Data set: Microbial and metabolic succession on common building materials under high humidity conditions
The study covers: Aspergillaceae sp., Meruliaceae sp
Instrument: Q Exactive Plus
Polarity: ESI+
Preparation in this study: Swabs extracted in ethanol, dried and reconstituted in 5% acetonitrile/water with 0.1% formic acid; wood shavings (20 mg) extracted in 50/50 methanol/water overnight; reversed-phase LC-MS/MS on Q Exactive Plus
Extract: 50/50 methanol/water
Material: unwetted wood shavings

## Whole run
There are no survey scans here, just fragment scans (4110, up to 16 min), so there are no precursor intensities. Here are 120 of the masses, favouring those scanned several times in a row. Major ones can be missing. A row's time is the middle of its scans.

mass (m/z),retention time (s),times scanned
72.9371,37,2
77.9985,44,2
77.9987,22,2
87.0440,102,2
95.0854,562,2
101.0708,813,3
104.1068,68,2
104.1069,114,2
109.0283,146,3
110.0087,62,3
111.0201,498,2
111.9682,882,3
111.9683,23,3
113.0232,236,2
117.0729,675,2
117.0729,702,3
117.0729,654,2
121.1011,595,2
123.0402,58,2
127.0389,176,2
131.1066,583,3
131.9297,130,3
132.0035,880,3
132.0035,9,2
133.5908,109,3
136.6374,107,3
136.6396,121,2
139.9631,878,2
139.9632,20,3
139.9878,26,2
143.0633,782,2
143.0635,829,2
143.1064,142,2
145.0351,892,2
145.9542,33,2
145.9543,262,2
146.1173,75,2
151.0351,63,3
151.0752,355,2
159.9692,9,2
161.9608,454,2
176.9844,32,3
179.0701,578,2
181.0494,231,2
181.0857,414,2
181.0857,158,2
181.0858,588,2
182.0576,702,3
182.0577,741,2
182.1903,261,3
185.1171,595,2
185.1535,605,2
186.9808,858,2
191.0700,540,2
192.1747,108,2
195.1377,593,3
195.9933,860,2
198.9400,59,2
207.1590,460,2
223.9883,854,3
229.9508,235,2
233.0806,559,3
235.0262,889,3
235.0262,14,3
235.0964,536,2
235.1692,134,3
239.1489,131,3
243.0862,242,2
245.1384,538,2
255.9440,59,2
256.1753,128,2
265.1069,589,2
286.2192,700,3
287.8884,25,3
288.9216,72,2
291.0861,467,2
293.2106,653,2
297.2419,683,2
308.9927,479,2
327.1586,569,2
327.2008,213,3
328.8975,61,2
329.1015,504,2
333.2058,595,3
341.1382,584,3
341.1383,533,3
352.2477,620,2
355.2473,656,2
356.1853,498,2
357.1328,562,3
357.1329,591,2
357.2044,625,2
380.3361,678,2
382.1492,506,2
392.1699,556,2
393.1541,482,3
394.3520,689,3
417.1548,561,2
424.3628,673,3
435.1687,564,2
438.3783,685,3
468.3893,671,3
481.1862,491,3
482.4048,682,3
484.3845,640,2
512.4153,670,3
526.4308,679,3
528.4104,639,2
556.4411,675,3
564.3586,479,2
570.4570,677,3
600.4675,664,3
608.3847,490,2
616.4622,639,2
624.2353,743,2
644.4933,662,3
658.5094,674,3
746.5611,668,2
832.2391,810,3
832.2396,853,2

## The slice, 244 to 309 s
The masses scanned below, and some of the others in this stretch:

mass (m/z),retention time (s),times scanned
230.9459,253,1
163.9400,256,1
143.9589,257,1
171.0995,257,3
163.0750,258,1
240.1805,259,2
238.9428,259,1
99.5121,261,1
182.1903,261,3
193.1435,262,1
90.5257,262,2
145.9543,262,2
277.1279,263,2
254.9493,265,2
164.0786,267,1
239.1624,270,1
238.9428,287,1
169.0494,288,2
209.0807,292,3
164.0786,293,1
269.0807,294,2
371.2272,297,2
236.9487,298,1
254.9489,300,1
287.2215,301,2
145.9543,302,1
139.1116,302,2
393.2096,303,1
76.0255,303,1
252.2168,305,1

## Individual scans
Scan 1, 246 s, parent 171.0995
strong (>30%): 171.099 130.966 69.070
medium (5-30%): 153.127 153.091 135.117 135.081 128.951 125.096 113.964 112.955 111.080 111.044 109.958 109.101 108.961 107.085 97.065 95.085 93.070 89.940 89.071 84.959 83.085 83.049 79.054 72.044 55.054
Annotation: Ion formula C7H16NaO3+; adduct and structure open. This ion alone may not settle the call. Much of the strong signal is not assigned to this ion.

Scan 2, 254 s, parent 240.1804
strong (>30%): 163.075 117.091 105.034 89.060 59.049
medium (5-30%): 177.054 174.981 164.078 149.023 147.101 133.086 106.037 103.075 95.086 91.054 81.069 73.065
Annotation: Ion formula C10H26NO5+; adduct and structure open.

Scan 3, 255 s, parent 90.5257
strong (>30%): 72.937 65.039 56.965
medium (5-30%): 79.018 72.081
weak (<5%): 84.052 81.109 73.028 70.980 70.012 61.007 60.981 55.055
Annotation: No formula scored well. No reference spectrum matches.

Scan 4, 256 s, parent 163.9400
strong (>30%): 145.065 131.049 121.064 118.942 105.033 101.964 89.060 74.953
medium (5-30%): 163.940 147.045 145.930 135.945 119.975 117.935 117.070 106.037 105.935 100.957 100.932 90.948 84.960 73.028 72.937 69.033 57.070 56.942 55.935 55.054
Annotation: Reads as inorganic or metal-containing ion. (p = 0.80)

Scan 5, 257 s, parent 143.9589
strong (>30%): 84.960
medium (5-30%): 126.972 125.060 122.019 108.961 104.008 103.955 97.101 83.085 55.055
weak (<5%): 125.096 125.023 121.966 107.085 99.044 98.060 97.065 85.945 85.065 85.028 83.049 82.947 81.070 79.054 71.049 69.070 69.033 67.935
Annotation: No formula scored well. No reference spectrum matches.

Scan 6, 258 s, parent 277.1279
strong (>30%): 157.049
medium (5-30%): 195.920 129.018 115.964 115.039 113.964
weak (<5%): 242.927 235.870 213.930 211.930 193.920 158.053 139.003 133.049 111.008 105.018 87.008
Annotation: [M+H]+ of C12H20O7, probably Triethyl citrate, CCOC(=O)CC(O)(CC(=O)OCC)C(=O)OCC. (p = 0.75). Class: Carboxylic acids and derivatives.
Structure candidates for C12H20O7 [M+H]+, most likely first:
- Triethyl citrate, CCOC(=O)CC(O)(CC(=O)OCC)C(=O)OCC: 75%
- not listed: 25%
Fragment ions:
- m/z 157.049 C7H9O4+
- m/z 133.049 C5H9O4+
- m/z 129.018 C5H5O4+
- m/z 115.039 C5H7O3+

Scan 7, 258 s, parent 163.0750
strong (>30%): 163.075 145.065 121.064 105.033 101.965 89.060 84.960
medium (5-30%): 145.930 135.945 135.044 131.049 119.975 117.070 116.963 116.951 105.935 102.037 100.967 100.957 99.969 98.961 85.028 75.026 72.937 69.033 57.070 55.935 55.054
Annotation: Ion C10H11O2+, likely [M+H]+ of C10H10O2; structure open. (p = 0.78).
Structure candidates for C10H10O2 [M+H]+, most likely first:
- Benzoylacetone, CC(=O)CC(=O)c1ccccc1: 17%
- not listed: 83%
Fragment ions:
- m/z 163.075 C10H11O2+ (precursor)
- m/z 145.065 C10H9O+ (loss of H2O)
- m/z 135.044 C8H7O2+ (loss of C2H4)
- m/z 131.049 C9H7O+ (loss of CH4O)
- m/z 121.064 C8H9O+ (loss of C2H2O)
- m/z 117.070 C9H9+ (loss of CH2O2)
- m/z 105.033 C7H5O+ (loss of C3H6O)
- m/z 85.028 C4H5O2+ (loss of C6H6)
- m/z 69.033 C4H5O+ (loss of C6H6O)
- m/z 55.054 C4H7+

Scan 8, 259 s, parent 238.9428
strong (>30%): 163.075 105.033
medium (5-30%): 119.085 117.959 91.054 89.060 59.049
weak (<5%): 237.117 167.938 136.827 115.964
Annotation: No formula scored well. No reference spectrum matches.

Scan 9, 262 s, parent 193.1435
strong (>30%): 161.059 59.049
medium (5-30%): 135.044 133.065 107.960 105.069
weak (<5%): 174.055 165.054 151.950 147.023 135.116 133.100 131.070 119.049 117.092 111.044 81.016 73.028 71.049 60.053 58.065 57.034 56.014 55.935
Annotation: Ion C9H21O4+, likely [M+H]+ of C9H20O4; structure open.

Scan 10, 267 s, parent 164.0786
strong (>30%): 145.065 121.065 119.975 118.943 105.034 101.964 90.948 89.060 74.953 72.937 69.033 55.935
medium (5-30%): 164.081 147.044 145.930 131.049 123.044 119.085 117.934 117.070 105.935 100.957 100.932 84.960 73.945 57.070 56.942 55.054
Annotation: Best ion formula, uncertain: C10H11O2+. The selected precursor is its M+1 isotope peak.

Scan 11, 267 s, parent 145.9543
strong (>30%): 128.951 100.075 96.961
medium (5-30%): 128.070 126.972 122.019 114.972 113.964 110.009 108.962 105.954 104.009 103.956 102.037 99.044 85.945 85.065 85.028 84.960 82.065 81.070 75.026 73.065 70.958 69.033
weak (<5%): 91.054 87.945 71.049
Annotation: Reads as inorganic or metal-containing ion. (p = 0.80)

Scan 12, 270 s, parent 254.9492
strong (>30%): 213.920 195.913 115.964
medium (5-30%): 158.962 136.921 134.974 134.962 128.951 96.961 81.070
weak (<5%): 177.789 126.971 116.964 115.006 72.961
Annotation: Reads as inorganic or metal-containing ion. (p = 0.80)

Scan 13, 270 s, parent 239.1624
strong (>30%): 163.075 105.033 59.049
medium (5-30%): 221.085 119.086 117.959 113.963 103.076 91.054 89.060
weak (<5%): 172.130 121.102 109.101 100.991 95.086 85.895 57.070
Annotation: Best ion formula, uncertain: C14H23O3+. The call may need more than this one scan. (p = 0.65).
Fragment ions:
- m/z 119.086 C9H11+
- m/z 105.033 C7H5O+
- m/z 103.076 C5H11O2+
- m/z 91.054 C7H7+
- m/z 59.049 C3H7O+

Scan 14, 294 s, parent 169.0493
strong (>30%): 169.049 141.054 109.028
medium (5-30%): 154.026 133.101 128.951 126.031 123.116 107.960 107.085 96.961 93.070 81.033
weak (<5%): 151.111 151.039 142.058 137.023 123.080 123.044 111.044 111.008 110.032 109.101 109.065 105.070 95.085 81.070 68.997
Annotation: Ion C8H9O4+, likely [M+H]+ of C8H8O4; structure open. (p = 0.99).
Structure candidates for C8H8O4 [M+H]+, most likely first:
- 2,6-Dimethoxyquinone, COC1=CC(=O)C=C(OC)C1=O: 16%
- 2,5-Dimethoxy-1,4-benzoquinone, COC1=CC(=O)C(OC)=CC1=O: 10%
- 4,5-dimethoxycyclohexa-3,5-diene-1,2-dione, COC1=CC(=O)C(=O)C=C1OC: 4%
- 3,5-dimethoxycyclohexa-3,5-diene-1,2-dione, COC1=CC(=O)C(=O)C(OC)=C1: 4%
- not listed: 66%
Fragment ions:
- m/z 169.049 C8H9O4+ (precursor)
- m/z 151.039 C8H7O3+ (loss of H2O)
- m/z 141.054 C7H9O3+ (loss of CO)
- m/z 126.031 C6H6O3+•
- m/z 111.044 C6H7O2+ (loss of C2H2O2)
- m/z 109.028 C6H5O2+ (loss of C2H4O2)
- m/z 81.070 C6H9+ (loss of C2O4)
- m/z 81.033 C5H5O+ (loss of C3H4O3)

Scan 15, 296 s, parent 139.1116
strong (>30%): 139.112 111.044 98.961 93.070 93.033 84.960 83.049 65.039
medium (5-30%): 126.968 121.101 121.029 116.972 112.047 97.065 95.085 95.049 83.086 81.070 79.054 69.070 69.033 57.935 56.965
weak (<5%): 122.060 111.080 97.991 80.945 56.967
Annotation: Ion formula C9H15O+; adduct and structure open. Much of the strong signal is not assigned to this ion.

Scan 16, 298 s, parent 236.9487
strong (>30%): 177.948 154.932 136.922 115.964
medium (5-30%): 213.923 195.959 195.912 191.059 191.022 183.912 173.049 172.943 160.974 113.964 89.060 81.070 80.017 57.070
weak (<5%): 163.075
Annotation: Reads as inorganic or metal-containing ion. (p = 0.80)

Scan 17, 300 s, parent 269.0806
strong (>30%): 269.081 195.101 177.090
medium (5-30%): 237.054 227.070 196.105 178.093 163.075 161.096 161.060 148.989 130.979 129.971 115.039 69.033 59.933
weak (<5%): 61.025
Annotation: Neutral losses: C2H2O to 227.070. Small ions: 115.039 C5H7O3+. No formula scored well. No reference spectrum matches.

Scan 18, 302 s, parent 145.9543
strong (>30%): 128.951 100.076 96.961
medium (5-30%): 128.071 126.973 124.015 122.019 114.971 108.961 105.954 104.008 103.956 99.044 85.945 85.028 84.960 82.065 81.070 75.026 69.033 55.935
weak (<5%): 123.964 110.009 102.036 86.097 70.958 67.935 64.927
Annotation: Reads as inorganic or metal-containing ion. (p = 0.80)

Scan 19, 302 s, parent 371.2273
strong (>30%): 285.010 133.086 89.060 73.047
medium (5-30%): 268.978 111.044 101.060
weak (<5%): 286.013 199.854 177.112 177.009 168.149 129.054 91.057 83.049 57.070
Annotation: [M+H]+ of C16H34O9, probably Octaethylene glycol, OCCOCCOCCOCCOCCOCCOCCOCCO. (p = 0.85).
Structure candidates for C16H34O9 [M+H]+, most likely first:
- Octaethylene glycol, OCCOCCOCCOCCOCCOCCOCCOCCO: 85%
- not listed: 15%
Fragment ions:
- m/z 133.086 C6H13O3+ (piece *CCOCCOCCO)
- m/z 129.054 C6H9O3+
- m/z 111.044 C6H7O2+
- m/z 101.060 C5H9O2+
- m/z 89.060 C4H9O2+ (piece *CCOCCO)
- m/z 83.049 C5H7O+

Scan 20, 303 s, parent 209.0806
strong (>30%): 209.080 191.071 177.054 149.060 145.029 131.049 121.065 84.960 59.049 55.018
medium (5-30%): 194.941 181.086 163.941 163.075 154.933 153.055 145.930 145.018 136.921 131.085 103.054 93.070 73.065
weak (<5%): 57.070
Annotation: C11H12O4, [M+H]+: Sinapaldehyde or an isomer (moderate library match). COc1cc(C=CC=O)cc(OC)c1O. Belongs to Benzenoids > Phenols.
Fragment ions:
- m/z 209.080 C11H13O4+ (precursor)
- m/z 191.071 C11H11O3+ (loss of H2O)
- m/z 177.054 C10H9O3+ (loss of CH4O)
- m/z 153.055 C8H9O3+ (loss of C3H4O)
- m/z 149.060 C9H9O2+ (loss of C2H4O2)
- m/z 145.029 C9H5O2+
- m/z 131.049 C9H7O+ (loss of C2H6O3)
- m/z 121.065 C8H9O+ (loss of C3H4O3)
- m/z 103.054 C8H7+
- m/z 93.070 C7H9+
- m/z 55.018 C3H3O+

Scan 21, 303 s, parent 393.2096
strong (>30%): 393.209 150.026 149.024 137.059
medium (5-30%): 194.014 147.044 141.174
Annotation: [M+Na]+ of C16H34O9; probably Octaethylene glycol, OCCOCCOCCOCCOCCOCCOCCOCCO or a near isomer. This ion alone may not settle the call. (p = 0.74).
Fragment ions:
- m/z 393.209 C16H34NaO9+ (precursor)
- m/z 149.024 C8H5O3+
- m/z 147.044 C9H7O2+
- m/z 137.059 C8H9O2+

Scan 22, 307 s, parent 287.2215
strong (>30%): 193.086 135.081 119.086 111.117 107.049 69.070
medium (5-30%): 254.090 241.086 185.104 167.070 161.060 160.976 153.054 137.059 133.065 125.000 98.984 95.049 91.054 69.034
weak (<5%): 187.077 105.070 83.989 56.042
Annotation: [M+H]+ of C16H30O4; a weak lead is 2,2,4-Trimethyl-1,3-pentadienol diisobutyrate, CC(C)C(=O)OCC(C)(C)C(OC(=O)C(C)C)C(C)C or something close to it. (p = 0.59).
Structure candidates for C16H30O4 [M+H]+, most likely first:
- 2,2,4-Trimethyl-1,3-pentadienol diisobutyrate, CC(C)C(=O)OCC(C)(C)C(OC(=O)C(C)C)C(C)C: 39%
- not listed: 61%
Fragment ions:
- m/z 137.059 C8H9O2+
- m/z 135.081 C9H11O+
- m/z 133.065 C9H9O+
- m/z 119.086 C9H11+
- m/z 111.117 C8H15+
- m/z 107.049 C7H7O+
- m/z 105.070 C8H9+
- m/z 95.049 C6H7O+
- m/z 91.054 C7H7+
- m/z 69.070 C5H9+
- m/z 69.034 C4H5O+

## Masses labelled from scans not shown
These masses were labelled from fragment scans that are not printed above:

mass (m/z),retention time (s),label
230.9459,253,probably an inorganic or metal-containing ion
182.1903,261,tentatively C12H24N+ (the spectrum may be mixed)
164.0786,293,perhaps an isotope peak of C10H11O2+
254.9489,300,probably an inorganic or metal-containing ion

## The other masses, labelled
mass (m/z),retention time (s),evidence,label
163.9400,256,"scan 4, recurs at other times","probably an inorganic or metal-containing ion (perhaps background, or a peak's tail)"
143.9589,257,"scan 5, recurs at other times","unassigned (perhaps background, or a peak's tail)"
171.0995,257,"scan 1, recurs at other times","probably C7H16NaO3+ (the spectrum may be mixed) (perhaps background, or a peak's tail)"
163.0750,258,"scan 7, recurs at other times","probably C10H10O2 [M+H]+ (perhaps background, or a peak's tail)"
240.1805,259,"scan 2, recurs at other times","probably C10H26NO5+ (perhaps background, or a peak's tail)"
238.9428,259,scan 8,unassigned
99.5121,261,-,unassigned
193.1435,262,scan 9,probably C9H20O4 [M+H]+
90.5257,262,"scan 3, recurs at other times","unassigned (perhaps background, or a peak's tail)"
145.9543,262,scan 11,probably an inorganic or metal-containing ion
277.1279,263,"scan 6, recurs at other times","likely Triethyl citrate, C12H20O7 [M+H]+, usually a lab contaminant (perhaps background, or a peak's tail)"
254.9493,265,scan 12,probably an inorganic or metal-containing ion
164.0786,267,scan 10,perhaps an isotope peak of C10H11O2+
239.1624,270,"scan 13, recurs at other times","tentatively C14H23O3+ (perhaps background, or a peak's tail)"
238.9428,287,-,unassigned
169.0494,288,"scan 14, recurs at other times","probably C8H8O4 [M+H]+ (perhaps background, or a peak's tail)"
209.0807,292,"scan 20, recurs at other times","tentatively Sinapaldehyde or an isomer, C11H12O4 [M+H]+ (perhaps background, or a peak's tail)"
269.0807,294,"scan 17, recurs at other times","unassigned (perhaps background, or a peak's tail)"
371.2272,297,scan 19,"likely Octaethylene glycol, C16H34O9 [M+H]+, usually a lab contaminant"
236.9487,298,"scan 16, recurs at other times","probably an inorganic or metal-containing ion (perhaps background, or a peak's tail)"
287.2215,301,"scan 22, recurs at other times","tentatively 2,2,4-Trimethyl-1,3-pentadienol diisobutyrate or an isomer, C16H30O4 [M+H]+, usually a lab contaminant (perhaps background, or a peak's tail)"
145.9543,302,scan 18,probably an inorganic or metal-containing ion
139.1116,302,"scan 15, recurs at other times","probably C9H15O+ (the spectrum may be mixed) (perhaps background, or a peak's tail)"
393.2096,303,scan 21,"likely Octaethylene glycol or an isomer, C16H34O9 [M+Na]+, usually a lab contaminant"
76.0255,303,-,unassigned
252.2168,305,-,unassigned